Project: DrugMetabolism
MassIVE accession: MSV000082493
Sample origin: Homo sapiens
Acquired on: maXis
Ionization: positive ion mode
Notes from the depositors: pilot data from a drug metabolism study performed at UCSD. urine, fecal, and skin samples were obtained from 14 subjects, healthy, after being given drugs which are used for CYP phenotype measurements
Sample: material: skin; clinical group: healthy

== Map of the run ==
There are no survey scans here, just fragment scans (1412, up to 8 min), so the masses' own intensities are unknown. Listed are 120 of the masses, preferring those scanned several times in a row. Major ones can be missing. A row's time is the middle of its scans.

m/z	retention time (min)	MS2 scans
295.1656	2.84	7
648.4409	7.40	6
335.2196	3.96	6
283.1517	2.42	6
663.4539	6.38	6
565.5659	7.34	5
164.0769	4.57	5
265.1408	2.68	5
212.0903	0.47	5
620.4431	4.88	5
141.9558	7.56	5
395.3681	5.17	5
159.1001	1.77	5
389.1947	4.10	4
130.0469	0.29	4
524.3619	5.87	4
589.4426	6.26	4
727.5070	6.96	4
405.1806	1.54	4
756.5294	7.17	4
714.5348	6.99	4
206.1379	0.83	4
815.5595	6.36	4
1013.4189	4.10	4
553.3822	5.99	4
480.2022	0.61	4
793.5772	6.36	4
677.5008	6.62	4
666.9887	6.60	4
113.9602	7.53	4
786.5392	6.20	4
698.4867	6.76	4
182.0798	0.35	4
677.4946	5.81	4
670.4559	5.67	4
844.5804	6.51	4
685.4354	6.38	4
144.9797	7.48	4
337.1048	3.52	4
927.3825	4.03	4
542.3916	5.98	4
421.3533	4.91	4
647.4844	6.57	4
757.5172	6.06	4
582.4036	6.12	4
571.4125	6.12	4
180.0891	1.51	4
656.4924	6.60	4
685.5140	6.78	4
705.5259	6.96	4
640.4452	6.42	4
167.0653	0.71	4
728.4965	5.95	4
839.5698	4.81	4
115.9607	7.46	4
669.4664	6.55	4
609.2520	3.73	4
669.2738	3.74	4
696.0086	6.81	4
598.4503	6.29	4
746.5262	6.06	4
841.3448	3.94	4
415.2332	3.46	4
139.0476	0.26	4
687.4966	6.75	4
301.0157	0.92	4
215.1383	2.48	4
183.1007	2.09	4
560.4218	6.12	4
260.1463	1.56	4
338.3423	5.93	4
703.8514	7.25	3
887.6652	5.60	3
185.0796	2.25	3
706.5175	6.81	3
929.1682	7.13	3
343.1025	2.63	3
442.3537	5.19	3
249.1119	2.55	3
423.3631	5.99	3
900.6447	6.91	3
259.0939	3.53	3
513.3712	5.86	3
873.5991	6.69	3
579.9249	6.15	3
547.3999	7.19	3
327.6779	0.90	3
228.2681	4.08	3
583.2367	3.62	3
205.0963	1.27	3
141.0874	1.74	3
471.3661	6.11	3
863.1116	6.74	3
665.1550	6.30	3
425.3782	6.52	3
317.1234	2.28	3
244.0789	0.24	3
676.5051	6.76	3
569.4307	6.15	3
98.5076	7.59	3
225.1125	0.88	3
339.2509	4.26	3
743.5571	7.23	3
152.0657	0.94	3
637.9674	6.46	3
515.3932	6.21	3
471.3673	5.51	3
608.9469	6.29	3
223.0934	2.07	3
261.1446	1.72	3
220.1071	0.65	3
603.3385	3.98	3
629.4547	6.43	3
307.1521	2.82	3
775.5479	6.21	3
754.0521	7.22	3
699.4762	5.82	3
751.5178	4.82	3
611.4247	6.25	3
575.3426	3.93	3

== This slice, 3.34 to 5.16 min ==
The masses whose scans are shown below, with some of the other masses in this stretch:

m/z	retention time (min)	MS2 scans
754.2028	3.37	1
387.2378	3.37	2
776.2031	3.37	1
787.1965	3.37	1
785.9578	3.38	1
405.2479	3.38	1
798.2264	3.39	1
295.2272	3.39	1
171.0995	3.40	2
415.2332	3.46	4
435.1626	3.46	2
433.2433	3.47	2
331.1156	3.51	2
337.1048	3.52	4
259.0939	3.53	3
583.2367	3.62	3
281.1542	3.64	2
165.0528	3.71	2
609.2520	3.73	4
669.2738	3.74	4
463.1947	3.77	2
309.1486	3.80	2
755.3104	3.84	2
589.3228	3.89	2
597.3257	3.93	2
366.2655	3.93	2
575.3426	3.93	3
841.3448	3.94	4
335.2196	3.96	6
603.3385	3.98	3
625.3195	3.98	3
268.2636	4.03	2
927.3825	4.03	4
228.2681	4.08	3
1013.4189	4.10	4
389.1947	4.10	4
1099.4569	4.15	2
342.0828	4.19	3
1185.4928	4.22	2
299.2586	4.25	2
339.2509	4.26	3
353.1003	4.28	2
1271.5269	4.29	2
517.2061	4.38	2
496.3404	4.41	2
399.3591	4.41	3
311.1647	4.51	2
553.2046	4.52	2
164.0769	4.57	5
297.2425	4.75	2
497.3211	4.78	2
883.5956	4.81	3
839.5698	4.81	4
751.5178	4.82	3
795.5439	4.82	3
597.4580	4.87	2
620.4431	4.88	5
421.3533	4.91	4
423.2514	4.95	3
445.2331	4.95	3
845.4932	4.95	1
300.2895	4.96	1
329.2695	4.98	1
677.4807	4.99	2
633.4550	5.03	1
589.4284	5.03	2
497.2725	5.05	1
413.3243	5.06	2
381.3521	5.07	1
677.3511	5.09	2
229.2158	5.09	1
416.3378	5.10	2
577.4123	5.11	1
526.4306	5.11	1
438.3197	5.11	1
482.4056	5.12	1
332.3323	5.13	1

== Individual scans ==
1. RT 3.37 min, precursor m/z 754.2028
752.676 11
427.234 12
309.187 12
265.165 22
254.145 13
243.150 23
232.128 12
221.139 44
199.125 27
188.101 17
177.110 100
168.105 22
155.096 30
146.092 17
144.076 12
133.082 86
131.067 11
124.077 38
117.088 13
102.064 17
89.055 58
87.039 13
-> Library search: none. No confident formula. Fragments with one fitting formula: 124.077 C7H10NO+, 102.064 C3H8N3O+.

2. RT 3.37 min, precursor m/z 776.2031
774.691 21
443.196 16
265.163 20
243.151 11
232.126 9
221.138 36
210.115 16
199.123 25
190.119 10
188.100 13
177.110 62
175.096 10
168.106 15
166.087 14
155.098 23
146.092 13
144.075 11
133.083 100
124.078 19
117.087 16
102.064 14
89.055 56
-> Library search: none. No confident formula. Fragments with one fitting formula: 144.075 C5H10N3O2+, 102.064 C3H8N3O+.

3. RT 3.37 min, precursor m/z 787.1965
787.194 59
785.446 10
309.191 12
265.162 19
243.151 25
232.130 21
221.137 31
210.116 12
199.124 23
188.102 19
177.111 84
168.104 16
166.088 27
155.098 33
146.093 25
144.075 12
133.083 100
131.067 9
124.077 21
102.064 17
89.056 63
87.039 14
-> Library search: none. No confident formula. Fragments with one fitting formula: 102.064 C3H8N3O+.

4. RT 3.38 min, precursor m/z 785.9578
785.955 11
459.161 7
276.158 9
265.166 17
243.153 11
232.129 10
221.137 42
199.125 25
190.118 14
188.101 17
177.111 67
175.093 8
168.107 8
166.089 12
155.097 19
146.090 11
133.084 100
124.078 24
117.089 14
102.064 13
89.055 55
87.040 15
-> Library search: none. No confident formula. Fragments with one fitting formula: 102.064 C3H8N3O+.

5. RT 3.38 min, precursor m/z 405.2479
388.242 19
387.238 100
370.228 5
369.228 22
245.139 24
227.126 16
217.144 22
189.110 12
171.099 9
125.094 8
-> Tentative composition C20H37O8+.
Annotated peaks:
  m/z 387.238 C20H35O7+ (H2O lost)
  m/z 369.228 C20H33O6+ (2 H2O lost)
  m/z 245.139 C12H21O5+
  m/z 227.126 C12H19O4+
  m/z 217.144 C11H21O4+
  m/z 189.110 C9H17O4+
  m/z 125.094 C8H13O+

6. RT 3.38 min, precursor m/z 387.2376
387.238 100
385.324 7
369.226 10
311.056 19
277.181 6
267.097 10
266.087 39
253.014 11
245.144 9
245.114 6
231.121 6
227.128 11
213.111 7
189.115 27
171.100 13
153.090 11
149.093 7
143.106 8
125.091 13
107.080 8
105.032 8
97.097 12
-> Composition C20H35O7+; not identified further. This ion alone may not settle the call.

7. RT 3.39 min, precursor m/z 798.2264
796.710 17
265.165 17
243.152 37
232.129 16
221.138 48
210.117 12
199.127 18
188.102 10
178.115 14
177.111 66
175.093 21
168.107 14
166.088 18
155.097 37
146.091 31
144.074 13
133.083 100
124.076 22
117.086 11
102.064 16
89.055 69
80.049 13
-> Tentative composition C39H41KN3O13+. This ion alone may not settle the call.
Annotated peaks:
  m/z 243.152 C15H24K+
  m/z 232.129 C9H18N3O4+
  m/z 188.102 C7H14N3O3+
  m/z 177.111 C8H17O4+
  m/z 146.091 C5H12N3O2+
  m/z 144.074 C5H10N3O2+
  m/z 124.076 C7H10NO+
  m/z 102.064 C3H8N3O+
  m/z 80.049 C5H6N+

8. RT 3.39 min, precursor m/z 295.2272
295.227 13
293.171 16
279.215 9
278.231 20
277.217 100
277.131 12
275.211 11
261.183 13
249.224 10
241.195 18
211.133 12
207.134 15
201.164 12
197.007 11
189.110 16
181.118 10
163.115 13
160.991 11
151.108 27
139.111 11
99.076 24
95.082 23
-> Composition C18H31O3+; not identified further.

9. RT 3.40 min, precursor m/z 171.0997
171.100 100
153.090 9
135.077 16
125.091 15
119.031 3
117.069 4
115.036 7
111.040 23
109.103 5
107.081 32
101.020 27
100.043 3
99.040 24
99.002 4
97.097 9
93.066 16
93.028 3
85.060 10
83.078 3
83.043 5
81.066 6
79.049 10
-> Composition C9H15O3+; not identified further. This scan alone may not settle the call. Some main peaks are unassigned, so the spectrum may be mixed.

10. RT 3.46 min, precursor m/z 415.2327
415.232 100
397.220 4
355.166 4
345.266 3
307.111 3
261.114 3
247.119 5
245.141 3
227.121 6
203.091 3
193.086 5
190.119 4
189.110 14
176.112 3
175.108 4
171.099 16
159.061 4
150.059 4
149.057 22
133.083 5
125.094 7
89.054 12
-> Composition C21H35O8+; not identified further. This scan alone may not settle the call.

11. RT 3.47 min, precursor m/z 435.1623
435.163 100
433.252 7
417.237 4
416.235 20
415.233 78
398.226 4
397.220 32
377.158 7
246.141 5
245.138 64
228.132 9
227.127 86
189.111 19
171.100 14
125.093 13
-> Tentative composition C20H28NaO9+. This scan alone may not settle the call.
Annotated peaks:
  m/z 435.163 C20H28NaO9+ (precursor)
  m/z 245.138 C12H21O5+
  m/z 227.127 C12H19O4+
  m/z 189.111 C9H17O4+
  m/z 171.100 C9H15O3+
  m/z 125.093 C6H14NaO+

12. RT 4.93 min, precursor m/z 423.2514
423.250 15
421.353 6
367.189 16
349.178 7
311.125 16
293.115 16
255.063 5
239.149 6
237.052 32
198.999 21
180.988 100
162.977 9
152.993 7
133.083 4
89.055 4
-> [M+H]+ of C20H39O7P, probably dibutyl 2-dibutoxyphosphorylbutanedioate, CCCCOC(=O)CC(C(=O)OCCCC)P(=O)(OCCCC)OCCCC.
Annotated peaks:
  m/z 423.250 C20H40O7P+ (precursor)
  m/z 367.189 C16H32O7P+ (C4H8 lost)
  m/z 349.178 C16H30O6P+ (C4H10O lost)
  m/z 311.125 C12H24O7P+
  m/z 293.115 C12H22O6P+
  m/z 255.063 C8H16O7P+
  m/z 237.052 C8H14O6P+
  m/z 198.999 C4H8O7P+
  m/z 180.988 C4H6O6P+
  m/z 162.977 C4H4O5P+
  m/z 152.993 C3H6O5P+
Possible structures for C20H39O7P [M+H]+ (probability):
  dibutyl 2-dibutoxyphosphorylbutanedioate, CCCCOC(=O)CC(C(=O)OCCCC)P(=O)(OCCCC)OCCCC 76%
  not listed 24%

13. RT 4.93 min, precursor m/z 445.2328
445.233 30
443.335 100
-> Comes out with scan 12, and the two masses fit one molecule, C20H39O7P, as [M+H]+ there and [M+Na]+ here. So this ion is probably C20H39NaO7P+.

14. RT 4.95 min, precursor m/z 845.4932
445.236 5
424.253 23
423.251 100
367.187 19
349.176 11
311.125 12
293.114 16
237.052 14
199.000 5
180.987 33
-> Comes out with scan 12, and together they fit one molecule, C20H39O7P, as [M+H]+ there and [2M+H]+ here. That would make the ion C40H79O14P2+.
Annotated peaks:
  m/z 180.987 C4H6O6P+

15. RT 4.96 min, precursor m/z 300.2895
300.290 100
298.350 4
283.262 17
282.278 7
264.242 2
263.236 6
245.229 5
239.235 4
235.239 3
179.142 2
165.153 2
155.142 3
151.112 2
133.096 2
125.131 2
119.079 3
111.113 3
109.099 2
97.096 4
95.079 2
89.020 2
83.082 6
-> Composition C18H38NO2+; not identified further.

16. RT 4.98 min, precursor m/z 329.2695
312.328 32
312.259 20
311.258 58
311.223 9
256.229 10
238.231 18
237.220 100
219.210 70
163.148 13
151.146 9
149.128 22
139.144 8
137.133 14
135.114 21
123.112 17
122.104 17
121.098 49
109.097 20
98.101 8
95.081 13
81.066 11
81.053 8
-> A weak lead: MG 16:1, C19H36O4, [M+H]+.
Annotated peaks:
  m/z 311.258 C19H35O3+ (H2O lost)
  m/z 237.220 C16H29O+ (C3H8O3 lost)
  m/z 219.210 C16H27+
  m/z 163.148 C12H19+
  m/z 151.146 C11H19+
  m/z 137.133 C10H17+

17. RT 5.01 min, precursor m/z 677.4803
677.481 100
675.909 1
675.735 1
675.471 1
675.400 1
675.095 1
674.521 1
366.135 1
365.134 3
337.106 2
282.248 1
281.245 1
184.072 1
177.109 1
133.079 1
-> Composition C34H70NaO11+; not identified further. This ion alone may not settle the call.

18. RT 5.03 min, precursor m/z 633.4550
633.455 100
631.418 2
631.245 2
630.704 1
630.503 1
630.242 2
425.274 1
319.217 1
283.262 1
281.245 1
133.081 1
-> Tentative composition C32H66NaO10+. This ion alone may not settle the call.

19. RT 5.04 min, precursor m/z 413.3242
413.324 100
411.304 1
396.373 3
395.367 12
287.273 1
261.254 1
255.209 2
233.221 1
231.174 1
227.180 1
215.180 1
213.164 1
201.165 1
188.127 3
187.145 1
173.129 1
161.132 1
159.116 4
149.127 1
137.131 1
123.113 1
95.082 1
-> Tentative composition C22H46NaO5+. This ion alone may not settle the call.

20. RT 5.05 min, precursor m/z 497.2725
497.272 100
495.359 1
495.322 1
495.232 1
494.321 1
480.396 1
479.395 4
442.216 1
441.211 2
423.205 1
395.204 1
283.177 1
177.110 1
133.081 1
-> Composition C24H42NaO9+; not identified further. This ion alone may not settle the call.

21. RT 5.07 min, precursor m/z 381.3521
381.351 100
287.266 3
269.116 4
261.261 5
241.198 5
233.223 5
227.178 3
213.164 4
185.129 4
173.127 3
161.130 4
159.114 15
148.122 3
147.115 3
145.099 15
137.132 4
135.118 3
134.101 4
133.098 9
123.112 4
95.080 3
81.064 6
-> Tentative composition C28H45+. This scan alone may not settle the call.

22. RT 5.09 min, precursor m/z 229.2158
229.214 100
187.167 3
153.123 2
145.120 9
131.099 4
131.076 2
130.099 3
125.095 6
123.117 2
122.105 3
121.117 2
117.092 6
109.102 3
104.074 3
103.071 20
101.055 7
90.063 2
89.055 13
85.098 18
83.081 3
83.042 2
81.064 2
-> Composition C14H29O2+; not identified further. This scan alone may not settle the call.

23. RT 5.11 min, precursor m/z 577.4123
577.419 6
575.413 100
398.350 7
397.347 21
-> Tentative composition C34H57O7+. This scan alone may not settle the call. Some main peaks are unassigned, so the spectrum may be mixed.

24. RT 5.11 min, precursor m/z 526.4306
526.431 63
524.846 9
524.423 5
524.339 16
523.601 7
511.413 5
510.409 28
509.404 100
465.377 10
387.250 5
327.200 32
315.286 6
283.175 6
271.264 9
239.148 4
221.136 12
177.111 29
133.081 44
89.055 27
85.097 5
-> Likely formula C27H56O8 ([M+NH4]+, ion C27H60NO8+). Likely class: Organooxygen compounds. This scan alone may not settle the call.
Annotated peaks:
  m/z 526.431 C27H60NO8+ (precursor)
  m/z 509.404 C27H57O8+ (NH3 lost)
  m/z 465.377 C25H53O7+ (C2H7NO lost)
  m/z 327.200 C14H31O8+
  m/z 283.175 C12H27O7+
  m/z 271.264 C17H35O2+
  m/z 239.148 C10H23O6+
Possible structures for C27H56O8 [M+NH4]+ (probability):
  CCCCCCCCCCCCCOCCOCCOCCOCCOCCOCCOCCO 19%
  CC(C)CCCCCCCCCCOCCOCCOCCOCCOCCOCCOCCO 12%
  not listed 69%

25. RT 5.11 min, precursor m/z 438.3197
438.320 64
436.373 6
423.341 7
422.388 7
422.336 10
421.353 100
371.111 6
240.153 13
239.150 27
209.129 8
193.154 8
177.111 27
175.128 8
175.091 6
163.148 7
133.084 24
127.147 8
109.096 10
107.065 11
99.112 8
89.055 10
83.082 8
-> Composition C23H45NNaO5+; not identified further. This ion alone may not settle the call.

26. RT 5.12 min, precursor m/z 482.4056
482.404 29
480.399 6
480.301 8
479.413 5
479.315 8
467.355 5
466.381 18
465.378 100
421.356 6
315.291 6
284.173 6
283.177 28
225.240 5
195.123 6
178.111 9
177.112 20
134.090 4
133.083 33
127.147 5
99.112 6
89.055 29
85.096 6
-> Tentative composition C25H56NO7+. The call may need more than this one scan.
Annotated peaks:
  m/z 482.404 C25H56NO7+ (precursor)
  m/z 465.378 C25H53O7+ (NH3 lost)
  m/z 195.123 C8H19O5+
  m/z 127.147 C9H19+
Possible structures for C25H52O7 [M+NH4]+ (probability):
  CCCCCCCCCCCCCOCCOCCOCCOCCOCCOCCO 18%
  CCCCCCCCCCCC(C)OCCOCCOCCOCCOCCOCCO (in silico) 4%
  not listed 78%

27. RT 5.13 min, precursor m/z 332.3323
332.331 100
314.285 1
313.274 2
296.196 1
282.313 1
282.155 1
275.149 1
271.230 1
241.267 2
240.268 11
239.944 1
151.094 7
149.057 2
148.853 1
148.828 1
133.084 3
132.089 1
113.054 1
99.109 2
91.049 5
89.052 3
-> Benzyl-dimethyl-tetradecylammonium, CCCCCCCCCCCCCC[N+](C)(C)Cc1ccccc1 or a close isomer (C23H42N, [M]+).

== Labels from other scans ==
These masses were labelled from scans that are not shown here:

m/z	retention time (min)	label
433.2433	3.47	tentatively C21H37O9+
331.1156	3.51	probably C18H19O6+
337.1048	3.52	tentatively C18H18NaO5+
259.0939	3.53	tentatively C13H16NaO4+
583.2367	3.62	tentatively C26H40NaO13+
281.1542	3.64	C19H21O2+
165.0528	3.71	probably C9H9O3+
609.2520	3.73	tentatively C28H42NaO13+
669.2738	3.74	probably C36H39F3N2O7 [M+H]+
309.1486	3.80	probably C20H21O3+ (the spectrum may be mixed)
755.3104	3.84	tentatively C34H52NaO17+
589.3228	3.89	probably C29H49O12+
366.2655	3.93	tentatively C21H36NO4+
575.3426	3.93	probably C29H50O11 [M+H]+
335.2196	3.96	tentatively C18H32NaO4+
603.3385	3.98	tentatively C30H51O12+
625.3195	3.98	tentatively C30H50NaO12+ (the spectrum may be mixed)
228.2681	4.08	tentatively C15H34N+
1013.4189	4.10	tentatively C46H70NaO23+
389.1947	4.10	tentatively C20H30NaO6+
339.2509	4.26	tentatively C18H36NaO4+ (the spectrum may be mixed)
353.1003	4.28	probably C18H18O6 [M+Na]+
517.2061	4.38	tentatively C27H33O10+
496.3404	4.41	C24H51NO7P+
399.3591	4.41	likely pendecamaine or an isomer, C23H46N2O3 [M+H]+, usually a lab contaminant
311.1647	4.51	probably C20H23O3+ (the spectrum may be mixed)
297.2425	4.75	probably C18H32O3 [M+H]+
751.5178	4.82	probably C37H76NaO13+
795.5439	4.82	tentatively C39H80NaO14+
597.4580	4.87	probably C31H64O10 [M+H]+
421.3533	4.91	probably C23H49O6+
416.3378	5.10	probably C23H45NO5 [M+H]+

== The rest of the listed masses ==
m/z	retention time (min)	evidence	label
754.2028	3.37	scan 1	unknown
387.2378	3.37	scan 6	probably C20H35O7+
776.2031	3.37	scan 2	unknown
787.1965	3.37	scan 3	unknown
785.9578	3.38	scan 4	unknown
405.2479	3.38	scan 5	tentatively C20H37O8+
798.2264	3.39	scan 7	tentatively C39H41KN3O13+
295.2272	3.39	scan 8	probably C18H31O3+
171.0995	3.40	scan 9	probably C9H15O3+ (the spectrum may be mixed)
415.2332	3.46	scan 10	probably C21H35O8+
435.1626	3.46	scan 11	tentatively C20H28NaO9+
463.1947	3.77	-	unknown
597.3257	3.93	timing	probably [M+Na]+ of the molecule that gives 575.3426 (C29H50O11)
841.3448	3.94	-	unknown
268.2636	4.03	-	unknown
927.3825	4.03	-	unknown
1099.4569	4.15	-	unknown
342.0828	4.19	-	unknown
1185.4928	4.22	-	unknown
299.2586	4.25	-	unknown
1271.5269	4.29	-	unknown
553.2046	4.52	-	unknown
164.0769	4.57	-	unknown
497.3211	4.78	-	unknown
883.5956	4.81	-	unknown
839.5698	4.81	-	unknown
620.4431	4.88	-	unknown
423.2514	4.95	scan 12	likely dibutyl 2-dibutoxyphosphorylbutanedioate, C20H39O7P [M+H]+, usually a lab contaminant
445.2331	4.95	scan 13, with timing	probably [M+Na]+ of the molecule that gives 423.2514 (likely dibutyl 2-dibutoxyphosphorylbutanedioate), usually a lab contaminant
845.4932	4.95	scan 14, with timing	probably [2M+H]+ of the molecule that gives 423.2514 (likely dibutyl 2-dibutoxyphosphorylbutanedioate), usually a lab contaminant
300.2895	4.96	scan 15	probably C18H38NO2+
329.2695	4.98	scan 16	tentatively MG 16:1, C19H36O4 [M+H]+
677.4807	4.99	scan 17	probably C34H70NaO11+
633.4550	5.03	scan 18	tentatively C32H66NaO10+
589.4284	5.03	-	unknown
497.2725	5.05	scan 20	probably C24H42NaO9+
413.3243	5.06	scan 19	tentatively C22H46NaO5+
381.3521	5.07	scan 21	tentatively C28H45+
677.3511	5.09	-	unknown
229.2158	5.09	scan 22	probably C14H29O2+
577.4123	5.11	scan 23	tentatively C34H57O7+ (the spectrum may be mixed)
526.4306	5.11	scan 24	probably C27H56O8 [M+NH4]+
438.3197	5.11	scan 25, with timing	probably [M+Na]+ of the molecule that gives 416.3378 (C23H45NO5)
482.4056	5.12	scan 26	tentatively C25H56NO7+
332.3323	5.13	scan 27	likely Benzyl-dimethyl-tetradecylammonium or an isomer, C23H42N [M]+, usually a lab contaminant

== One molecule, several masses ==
- At 3.93 min, 2 masses probably come from one molecule, C29H50O11: 575.3426 [M+H]+ and 597.3257 [M+Na]+.
- At 4.95 min, 3 masses probably come from one molecule, likely dibutyl 2-dibutoxyphosphorylbutanedioate (C20H39O7P), usually a lab contaminant: 423.2514 [M+H]+, 445.2331 [M+Na]+ and 845.4932 [2M+H]+.
- At 5.10 min, 2 masses probably come from one molecule, C23H45NO5: 416.3378 [M+H]+ and 438.3197 [M+Na]+.